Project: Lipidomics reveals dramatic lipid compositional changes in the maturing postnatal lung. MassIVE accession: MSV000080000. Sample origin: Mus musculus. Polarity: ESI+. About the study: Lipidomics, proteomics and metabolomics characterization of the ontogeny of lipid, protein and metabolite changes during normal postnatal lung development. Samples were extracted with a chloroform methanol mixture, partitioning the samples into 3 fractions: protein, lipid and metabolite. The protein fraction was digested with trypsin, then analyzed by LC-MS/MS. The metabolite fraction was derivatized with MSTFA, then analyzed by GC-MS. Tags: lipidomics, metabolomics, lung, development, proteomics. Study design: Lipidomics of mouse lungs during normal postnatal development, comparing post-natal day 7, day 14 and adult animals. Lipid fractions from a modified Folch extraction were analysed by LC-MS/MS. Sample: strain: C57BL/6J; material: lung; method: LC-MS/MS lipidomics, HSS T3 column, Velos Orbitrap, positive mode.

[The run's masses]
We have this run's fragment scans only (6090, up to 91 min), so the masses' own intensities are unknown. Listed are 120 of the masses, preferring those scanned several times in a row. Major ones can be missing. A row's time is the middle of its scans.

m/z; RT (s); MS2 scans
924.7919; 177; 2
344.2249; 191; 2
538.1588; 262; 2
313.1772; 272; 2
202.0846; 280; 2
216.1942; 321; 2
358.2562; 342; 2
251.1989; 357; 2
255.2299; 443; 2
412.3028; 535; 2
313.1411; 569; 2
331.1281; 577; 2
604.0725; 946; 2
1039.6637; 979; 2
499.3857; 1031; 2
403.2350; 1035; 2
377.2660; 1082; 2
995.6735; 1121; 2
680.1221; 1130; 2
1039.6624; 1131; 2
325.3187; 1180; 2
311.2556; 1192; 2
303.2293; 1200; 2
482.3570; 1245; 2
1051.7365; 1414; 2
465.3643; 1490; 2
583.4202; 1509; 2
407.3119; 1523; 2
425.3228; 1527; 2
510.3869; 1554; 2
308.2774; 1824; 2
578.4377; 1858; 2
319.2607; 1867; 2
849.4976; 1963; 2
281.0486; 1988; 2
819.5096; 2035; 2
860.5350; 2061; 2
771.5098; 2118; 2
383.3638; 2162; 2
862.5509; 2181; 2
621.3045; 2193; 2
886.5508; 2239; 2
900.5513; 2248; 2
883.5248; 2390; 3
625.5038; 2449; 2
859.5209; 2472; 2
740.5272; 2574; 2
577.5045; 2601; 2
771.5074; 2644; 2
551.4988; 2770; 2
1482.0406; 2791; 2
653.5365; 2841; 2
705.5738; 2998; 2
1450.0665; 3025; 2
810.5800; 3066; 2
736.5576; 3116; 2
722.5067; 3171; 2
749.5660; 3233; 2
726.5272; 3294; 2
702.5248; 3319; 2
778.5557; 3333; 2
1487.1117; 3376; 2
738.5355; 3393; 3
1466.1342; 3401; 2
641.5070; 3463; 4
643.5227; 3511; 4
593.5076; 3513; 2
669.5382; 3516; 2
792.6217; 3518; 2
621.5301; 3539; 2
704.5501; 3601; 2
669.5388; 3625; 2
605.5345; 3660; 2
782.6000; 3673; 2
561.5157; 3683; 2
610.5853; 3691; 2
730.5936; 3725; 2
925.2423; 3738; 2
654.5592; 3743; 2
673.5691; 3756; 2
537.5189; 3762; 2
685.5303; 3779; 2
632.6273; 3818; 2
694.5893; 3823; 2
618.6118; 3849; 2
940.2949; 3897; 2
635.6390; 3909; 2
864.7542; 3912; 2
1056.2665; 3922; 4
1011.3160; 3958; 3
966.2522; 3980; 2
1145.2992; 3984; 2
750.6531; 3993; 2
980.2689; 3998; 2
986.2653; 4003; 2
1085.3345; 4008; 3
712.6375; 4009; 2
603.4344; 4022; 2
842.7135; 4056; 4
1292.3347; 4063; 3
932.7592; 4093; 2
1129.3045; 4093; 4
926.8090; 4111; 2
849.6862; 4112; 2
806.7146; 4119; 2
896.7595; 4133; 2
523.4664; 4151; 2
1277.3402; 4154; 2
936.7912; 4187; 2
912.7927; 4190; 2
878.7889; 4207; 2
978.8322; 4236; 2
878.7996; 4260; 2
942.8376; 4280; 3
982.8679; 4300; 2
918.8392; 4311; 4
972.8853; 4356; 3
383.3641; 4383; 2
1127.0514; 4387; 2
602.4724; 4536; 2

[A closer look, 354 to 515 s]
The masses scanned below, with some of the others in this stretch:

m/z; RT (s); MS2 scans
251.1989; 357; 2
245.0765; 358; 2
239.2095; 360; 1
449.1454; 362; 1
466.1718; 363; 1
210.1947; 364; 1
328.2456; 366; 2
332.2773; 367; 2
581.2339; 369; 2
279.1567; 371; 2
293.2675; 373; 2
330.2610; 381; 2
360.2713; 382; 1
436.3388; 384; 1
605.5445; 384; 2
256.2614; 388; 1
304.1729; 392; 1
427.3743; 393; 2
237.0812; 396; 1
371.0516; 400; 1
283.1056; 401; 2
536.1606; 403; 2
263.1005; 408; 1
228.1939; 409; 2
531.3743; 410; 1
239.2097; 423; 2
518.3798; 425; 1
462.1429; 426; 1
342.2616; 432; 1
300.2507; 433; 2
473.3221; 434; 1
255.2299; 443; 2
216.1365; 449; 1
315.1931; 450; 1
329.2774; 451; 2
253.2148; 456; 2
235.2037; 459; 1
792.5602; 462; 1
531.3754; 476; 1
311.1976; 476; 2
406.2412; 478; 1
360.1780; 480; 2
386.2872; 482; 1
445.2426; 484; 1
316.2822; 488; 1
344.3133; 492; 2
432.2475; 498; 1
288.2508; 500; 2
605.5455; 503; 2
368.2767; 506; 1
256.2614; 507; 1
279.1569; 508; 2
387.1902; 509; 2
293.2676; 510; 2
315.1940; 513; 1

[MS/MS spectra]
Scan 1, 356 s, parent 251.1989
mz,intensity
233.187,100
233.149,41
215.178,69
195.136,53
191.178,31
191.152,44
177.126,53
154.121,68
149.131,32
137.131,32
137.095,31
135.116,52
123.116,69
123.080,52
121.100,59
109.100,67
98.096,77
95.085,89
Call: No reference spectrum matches. Formula: undetermined. Precursor loses 2 H2O to 215.178, C4H8 to 195.136, C2H4O2 to 191.178. Fragments with one fitting formula: 149.131 C11H17+, 137.131 C10H17+, 137.095 C9H13O+, 135.116 C10H15+, 123.116 C9H15+, 123.080 C8H11O+, 121.100 C9H13+, 109.100 C8H13+, 95.085 C7H11+.

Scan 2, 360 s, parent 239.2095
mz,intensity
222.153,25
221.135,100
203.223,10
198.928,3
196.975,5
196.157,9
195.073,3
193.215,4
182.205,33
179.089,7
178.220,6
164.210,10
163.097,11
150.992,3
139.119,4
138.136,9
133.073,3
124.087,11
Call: Ion formula C14H27N2O+; adduct and structure open. This scan alone may not settle the call. Some main peaks are unassigned, so the spectrum may be mixed.

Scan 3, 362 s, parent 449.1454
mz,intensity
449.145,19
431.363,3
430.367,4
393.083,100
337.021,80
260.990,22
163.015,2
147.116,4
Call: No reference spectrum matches. Formula candidates: C20H25N4O6S+, score 0.32. Precursor loses C4H8 to 393.083.

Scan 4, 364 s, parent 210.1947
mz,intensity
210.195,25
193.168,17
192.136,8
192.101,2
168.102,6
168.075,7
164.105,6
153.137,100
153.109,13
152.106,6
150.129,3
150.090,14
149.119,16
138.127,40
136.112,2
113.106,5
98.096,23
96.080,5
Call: Likely formula C12H23N3 ([M+H]+, ion C12H24N3+).
Peaks: m/z 96.080 C6H10N+ (loss of C6H14N2); m/z 98.096 C6H12N+ (loss of C6H12N2); m/z 113.106 C6H13N2+ (loss of C6H11N); m/z 138.127 C9H16N+ (loss of C3H8N2); m/z 149.119 C10H15N+•; m/z 153.137 C9H17N2+ (loss of C3H7N); m/z 193.168 C12H21N2+ (loss of NH3); m/z 210.195 C12H24N3+ precursor

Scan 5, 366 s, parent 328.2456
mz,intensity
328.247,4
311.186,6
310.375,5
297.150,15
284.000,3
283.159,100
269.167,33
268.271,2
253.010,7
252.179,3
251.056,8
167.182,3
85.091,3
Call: Ion formula C18H34NO4+; adduct and structure open. This scan alone may not settle the call. Some main peaks are unassigned, so the spectrum may be mixed.

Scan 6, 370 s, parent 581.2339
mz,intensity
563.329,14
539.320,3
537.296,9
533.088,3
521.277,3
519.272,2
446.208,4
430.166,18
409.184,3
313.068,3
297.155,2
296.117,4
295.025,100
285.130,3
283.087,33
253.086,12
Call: Ion formula probably C33H33N4O6+. This scan alone may not settle the call.
Peaks: m/z 253.086 C19H11N+•; m/z 430.166 C29H22N2O2+•

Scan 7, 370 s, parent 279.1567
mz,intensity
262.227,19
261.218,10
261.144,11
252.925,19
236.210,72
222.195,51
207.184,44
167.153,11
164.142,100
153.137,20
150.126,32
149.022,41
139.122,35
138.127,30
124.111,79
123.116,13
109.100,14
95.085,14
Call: Ion formula probably C16H23O4+.

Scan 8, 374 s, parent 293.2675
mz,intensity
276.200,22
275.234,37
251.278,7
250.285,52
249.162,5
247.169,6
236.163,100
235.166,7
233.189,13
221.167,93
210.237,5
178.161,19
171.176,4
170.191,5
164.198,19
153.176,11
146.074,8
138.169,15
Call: Ion formula C17H33N4+; adduct and structure open. This scan alone may not settle the call. Some main peaks are unassigned, so the spectrum may be mixed.

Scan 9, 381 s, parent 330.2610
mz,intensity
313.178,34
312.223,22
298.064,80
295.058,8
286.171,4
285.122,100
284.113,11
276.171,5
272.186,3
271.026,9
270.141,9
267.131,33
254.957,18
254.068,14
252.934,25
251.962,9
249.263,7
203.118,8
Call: Ion formula probably C18H36NO4+. Some main peaks are unassigned, so the spectrum may be mixed.

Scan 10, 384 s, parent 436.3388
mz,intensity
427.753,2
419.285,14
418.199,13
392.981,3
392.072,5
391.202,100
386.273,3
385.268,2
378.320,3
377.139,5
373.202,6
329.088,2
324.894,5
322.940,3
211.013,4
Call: Ion formula probably C26H46NO4+. Some main peaks are unassigned, so the spectrum may be mixed.

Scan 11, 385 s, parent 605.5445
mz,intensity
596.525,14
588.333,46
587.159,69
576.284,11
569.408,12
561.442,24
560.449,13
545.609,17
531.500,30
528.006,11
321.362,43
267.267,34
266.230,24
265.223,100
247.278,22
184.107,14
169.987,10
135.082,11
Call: Ion formula C39H73O4+; adduct and structure open. This scan alone may not settle the call. Some main peaks are unassigned, so the spectrum may be mixed.

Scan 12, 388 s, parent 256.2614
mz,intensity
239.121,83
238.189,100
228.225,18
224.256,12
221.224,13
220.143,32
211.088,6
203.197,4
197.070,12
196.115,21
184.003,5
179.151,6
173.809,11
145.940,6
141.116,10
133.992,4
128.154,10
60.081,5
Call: Ion formula probably C16H34NO+. Some main peaks are unassigned, so the spectrum may be mixed.

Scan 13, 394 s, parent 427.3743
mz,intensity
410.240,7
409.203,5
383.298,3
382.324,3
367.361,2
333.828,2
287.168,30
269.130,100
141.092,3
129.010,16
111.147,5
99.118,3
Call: Ion formula C26H51O4+; adduct and structure open. This scan alone may not settle the call. Some main peaks are unassigned, so the spectrum may be mixed.

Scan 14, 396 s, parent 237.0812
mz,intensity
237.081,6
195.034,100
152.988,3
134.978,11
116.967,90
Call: Likely inorganic or metal-containing ion.

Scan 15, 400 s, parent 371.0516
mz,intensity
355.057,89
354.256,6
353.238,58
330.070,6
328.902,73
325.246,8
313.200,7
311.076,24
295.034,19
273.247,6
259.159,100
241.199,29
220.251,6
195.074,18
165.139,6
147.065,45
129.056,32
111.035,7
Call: Likely metal adduct ion. This scan alone may not settle the call.

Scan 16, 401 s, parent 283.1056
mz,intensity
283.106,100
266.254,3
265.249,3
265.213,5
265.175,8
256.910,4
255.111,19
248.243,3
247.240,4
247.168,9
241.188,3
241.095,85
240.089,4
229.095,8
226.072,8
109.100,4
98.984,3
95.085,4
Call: Ion formula probably C16H15N2O3+. The call may need more than this one scan.
Peaks: m/z 229.095 C13H13N2O2+ (loss of C3H2O); m/z 241.095 C14H13N2O2+ (loss of C2H2O); m/z 255.111 C15H15N2O2+ (loss of CO); m/z 283.106 C16H15N2O3+ precursor

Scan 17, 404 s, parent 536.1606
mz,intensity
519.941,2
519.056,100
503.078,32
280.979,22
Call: Likely siloxane background ion. This scan alone may not settle the call.

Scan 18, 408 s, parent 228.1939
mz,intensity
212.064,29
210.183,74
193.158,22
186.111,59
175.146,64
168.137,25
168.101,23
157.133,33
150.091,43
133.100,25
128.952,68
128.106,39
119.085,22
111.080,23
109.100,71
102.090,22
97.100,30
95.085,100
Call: Ion formula C13H26NO2+; adduct and structure open.
Peaks: m/z 95.085 C7H11+ (loss of C6H15NO2); m/z 97.100 C7H13+ (loss of C6H13NO2); m/z 102.090 C5H12NO+ (loss of C8H14O); m/z 109.100 C8H13+ (loss of C5H13NO2); m/z 111.080 C7H11O+ (loss of C6H15NO); m/z 119.085 C9H11+; m/z 128.106 C7H14NO+ (loss of C6H12O); m/z 133.100 C10H13+; m/z 168.137 C10H18NO+ (loss of C3H8O); m/z 175.146 C13H19+ (loss of 2 H2O + NH3); m/z 193.158 C13H21O+ (loss of H2O + NH3); m/z 210.183 C13H24NO+ (loss of H2O)

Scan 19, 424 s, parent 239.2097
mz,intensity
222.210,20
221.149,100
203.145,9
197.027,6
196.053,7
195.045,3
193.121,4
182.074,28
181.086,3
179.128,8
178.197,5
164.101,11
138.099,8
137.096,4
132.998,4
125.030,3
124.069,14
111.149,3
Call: Ion formula C14H27N2O+; adduct and structure open. This scan alone may not settle the call. Some main peaks are unassigned, so the spectrum may be mixed.

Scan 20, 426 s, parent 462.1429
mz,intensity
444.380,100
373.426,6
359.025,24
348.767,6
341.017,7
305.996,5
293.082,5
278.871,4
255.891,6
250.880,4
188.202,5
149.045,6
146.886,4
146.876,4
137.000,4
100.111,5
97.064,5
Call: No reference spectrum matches. Formula: undetermined. Fragments with one fitting formula: 100.111 C6H14N+, 97.064 C6H9O+.

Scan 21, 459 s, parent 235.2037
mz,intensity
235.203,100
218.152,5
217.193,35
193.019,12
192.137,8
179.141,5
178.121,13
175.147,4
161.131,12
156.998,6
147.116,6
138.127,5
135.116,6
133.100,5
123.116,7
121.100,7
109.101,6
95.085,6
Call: Ion formula C16H27O+; adduct and structure open.
Peaks: m/z 95.085 C7H11+ (loss of C9H16O); m/z 109.101 C8H13+ (loss of C8H14O); m/z 121.100 C9H13+ (loss of C7H14O); m/z 123.116 C9H15+ (loss of C7H12O); m/z 133.100 C10H13+ (loss of C6H14O); m/z 135.116 C10H15+ (loss of C6H12O); m/z 147.116 C11H15+ (loss of C5H12O); m/z 161.131 C12H17+ (loss of C4H10O); m/z 175.147 C13H19+ (loss of C3H8O); m/z 179.141 C12H19O+ (loss of C4H8); m/z 217.193 C16H25+ (loss of H2O); m/z 235.203 C16H27O+ precursor
Structure candidates for C16H26O [M+H]+, most likely first: 0.23 C=C1CCC2OC2(C)CCCC2C1CC2(C)C; 0.77 other

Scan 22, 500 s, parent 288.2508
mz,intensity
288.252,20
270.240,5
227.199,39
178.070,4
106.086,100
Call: Likely Lauryl diethanolamide, CCCCCCCCCCCC(=O)N(CCO)CCO or a close isomer (C16H33NO3, [M+H]+). Likely class: Fatty Acyls.
Peaks: m/z 106.086 C4H12NO2+ (loss of C12H22O); m/z 227.199 C14H27O2+ (loss of C2H7NO); m/z 270.240 C16H32NO2+ (loss of H2O); m/z 288.252 C16H34NO3+ precursor
Structure candidates for C16H33NO3 [M+H]+, most likely first: 0.43 Lauryl diethanolamide, CCCCCCCCCCCC(=O)N(CCO)CCO; 0.57 other

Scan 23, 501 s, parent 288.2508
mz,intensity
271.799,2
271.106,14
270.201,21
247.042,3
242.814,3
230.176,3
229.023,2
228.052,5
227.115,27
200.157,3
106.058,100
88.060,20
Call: Ion formula probably C16H34NO3+. Some main peaks are unassigned, so the spectrum may be mixed.

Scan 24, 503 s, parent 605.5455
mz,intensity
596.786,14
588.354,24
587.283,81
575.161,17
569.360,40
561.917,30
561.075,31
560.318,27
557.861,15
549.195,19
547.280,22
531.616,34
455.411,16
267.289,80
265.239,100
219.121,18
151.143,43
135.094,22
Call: Ion formula C39H73O4+; adduct and structure open. This scan alone may not settle the call.

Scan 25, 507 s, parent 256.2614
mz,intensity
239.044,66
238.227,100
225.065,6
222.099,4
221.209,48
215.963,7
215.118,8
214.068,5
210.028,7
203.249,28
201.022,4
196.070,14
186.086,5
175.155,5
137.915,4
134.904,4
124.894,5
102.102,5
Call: Ion formula probably C16H34NO+. Some main peaks are unassigned, so the spectrum may be mixed.

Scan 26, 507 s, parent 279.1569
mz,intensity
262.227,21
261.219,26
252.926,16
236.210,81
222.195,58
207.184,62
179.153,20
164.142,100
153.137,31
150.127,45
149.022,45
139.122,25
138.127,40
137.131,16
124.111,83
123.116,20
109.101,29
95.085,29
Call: Ion formula probably C16H23O4+.

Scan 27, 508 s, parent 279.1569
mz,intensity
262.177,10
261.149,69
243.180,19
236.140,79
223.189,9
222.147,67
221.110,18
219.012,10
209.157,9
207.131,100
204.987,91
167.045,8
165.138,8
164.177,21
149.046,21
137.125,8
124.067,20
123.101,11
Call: Ion formula probably C16H23O4+. Some main peaks are unassigned, so the spectrum may be mixed.

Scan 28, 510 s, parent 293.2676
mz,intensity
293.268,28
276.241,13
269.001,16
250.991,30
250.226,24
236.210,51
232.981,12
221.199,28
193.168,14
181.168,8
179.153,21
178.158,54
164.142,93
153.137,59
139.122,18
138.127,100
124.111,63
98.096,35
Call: Likely formula C17H32N4 ([M+H]+, ion C17H33N4+).
Peaks: m/z 98.096 C6H12N+ (loss of C11H21N3); m/z 124.111 C8H14N+ (loss of C9H19N3); m/z 138.127 C9H16N+ (loss of C8H17N3); m/z 139.122 C8H15N2+ (loss of C9H18N2); m/z 153.137 C9H17N2+ (loss of C8H16N2); m/z 164.142 C11H18N+ (loss of C6H15N3); m/z 178.158 C12H20N+ (loss of C5H13N3); m/z 179.153 C11H19N2+ (loss of C6H14N2); m/z 181.168 C11H21N2+ (loss of C6H12N2); m/z 193.168 C12H21N2+ (loss of C5H12N2); m/z 221.199 C14H25N2+ (loss of C3H8N2); m/z 236.210 C14H26N3+ (loss of C3H7N); m/z 250.226 C15H28N3+ (loss of C2H5N); m/z 276.241 C17H30N3+ (loss of NH3); m/z 293.268 C17H33N4+ precursor

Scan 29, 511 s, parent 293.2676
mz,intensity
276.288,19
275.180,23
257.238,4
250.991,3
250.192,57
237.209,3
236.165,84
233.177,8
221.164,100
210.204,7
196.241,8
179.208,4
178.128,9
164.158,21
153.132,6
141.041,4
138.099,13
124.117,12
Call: Ion formula C17H33N4+; adduct and structure open. This scan alone may not settle the call. Some main peaks are unassigned, so the spectrum may be mixed.

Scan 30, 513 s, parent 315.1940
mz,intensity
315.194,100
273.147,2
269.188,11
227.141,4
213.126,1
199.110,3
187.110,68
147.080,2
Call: Putatively 1,4a-dimethyl-9-oxo-7-propan-2-yl-3,4,10,10a-tetrahydro-2H-phenanthrene-1-carboxylic acid (C20H26O3, [M+H]+): O=C1CC2C(C)(C(=O)O)CCCC2(C)c2ccc(C(C)C)cc21. (Prenol lipids).
Peaks: m/z 147.080 C10H11O+ (loss of C10H16O2); m/z 187.110 C13H15O+ (loss of C7H12O2); m/z 199.110 C14H15O+ (loss of C6H12O2); m/z 213.126 C15H17O+ (loss of C5H10O2); m/z 227.141 C16H19O+ (loss of C4H8O2); m/z 269.188 C19H25O+ (loss of CH2O2); m/z 273.147 C17H21O3+ (loss of C3H6); m/z 315.194 C20H27O3+ precursor

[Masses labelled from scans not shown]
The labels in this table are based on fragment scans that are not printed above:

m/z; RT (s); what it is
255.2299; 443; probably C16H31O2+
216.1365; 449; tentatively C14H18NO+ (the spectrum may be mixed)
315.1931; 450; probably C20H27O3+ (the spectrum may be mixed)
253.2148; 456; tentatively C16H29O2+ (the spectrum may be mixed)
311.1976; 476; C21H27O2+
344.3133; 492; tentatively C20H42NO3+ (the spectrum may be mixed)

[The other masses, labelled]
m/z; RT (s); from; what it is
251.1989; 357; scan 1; not assigned
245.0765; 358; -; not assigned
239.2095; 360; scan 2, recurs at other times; probably C14H27N2O+ (the spectrum may be mixed) (perhaps background, or a peak's tail)
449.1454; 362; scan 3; not assigned
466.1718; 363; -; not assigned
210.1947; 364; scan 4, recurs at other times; probably C12H23N3 [M+H]+ (perhaps background, or a peak's tail)
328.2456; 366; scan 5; probably C18H34NO4+ (the spectrum may be mixed)
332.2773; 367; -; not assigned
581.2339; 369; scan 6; tentatively C33H33N4O6+
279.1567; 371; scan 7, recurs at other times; tentatively C16H23O4+ (perhaps background, or a peak's tail)
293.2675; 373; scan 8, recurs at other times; probably C17H33N4+ (the spectrum may be mixed) (perhaps background, or a peak's tail)
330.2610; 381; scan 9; tentatively C18H36NO4+ (the spectrum may be mixed)
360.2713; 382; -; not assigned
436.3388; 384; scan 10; tentatively C26H46NO4+ (the spectrum may be mixed)
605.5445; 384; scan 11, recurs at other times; probably C39H73O4+ (the spectrum may be mixed) (perhaps background, or a peak's tail)
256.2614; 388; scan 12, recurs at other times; tentatively C16H34NO+ (the spectrum may be mixed) (perhaps background, or a peak's tail)
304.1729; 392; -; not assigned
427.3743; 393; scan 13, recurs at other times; probably C26H51O4+ (the spectrum may be mixed) (perhaps background, or a peak's tail)
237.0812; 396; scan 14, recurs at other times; probably an inorganic or metal-containing ion (perhaps background, or a peak's tail)
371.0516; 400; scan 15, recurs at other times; probably a metal adduct ion (perhaps background, or a peak's tail)
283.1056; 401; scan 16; tentatively C16H15N2O3+
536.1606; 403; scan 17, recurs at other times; probably a siloxane background ion (perhaps background, or a peak's tail)
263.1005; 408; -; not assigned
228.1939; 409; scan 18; C13H26NO2+
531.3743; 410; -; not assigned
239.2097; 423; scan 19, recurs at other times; probably C14H27N2O+ (the spectrum may be mixed) (perhaps background, or a peak's tail)
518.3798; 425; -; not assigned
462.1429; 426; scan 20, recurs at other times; not assigned (perhaps background, or a peak's tail)
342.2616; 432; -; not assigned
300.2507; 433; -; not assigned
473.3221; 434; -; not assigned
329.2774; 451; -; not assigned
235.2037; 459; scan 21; C16H27O+
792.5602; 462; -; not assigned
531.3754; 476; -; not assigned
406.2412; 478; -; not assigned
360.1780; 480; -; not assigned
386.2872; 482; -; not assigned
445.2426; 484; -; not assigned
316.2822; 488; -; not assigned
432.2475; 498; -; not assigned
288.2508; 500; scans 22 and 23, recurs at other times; likely Lauryl diethanolamide or an isomer, C16H33NO3 [M+H]+, usually a lab contaminant (perhaps background, or a peak's tail)
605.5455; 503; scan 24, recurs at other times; probably C39H73O4+ (perhaps background, or a peak's tail)
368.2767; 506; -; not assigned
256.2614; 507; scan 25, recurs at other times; tentatively C16H34NO+ (the spectrum may be mixed) (perhaps background, or a peak's tail)
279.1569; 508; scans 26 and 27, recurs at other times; tentatively C16H23O4+ (perhaps background, or a peak's tail)
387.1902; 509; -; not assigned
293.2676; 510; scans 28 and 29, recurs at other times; probably C17H32N4 [M+H]+ (perhaps background, or a peak's tail)
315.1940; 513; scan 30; putatively 1,4a-dimethyl-9-oxo-7-propan-2-yl-3,4,10,10a-tetrahydro-2H-phenanthrene-1-carboxylic acid, C20H26O3 [M+H]+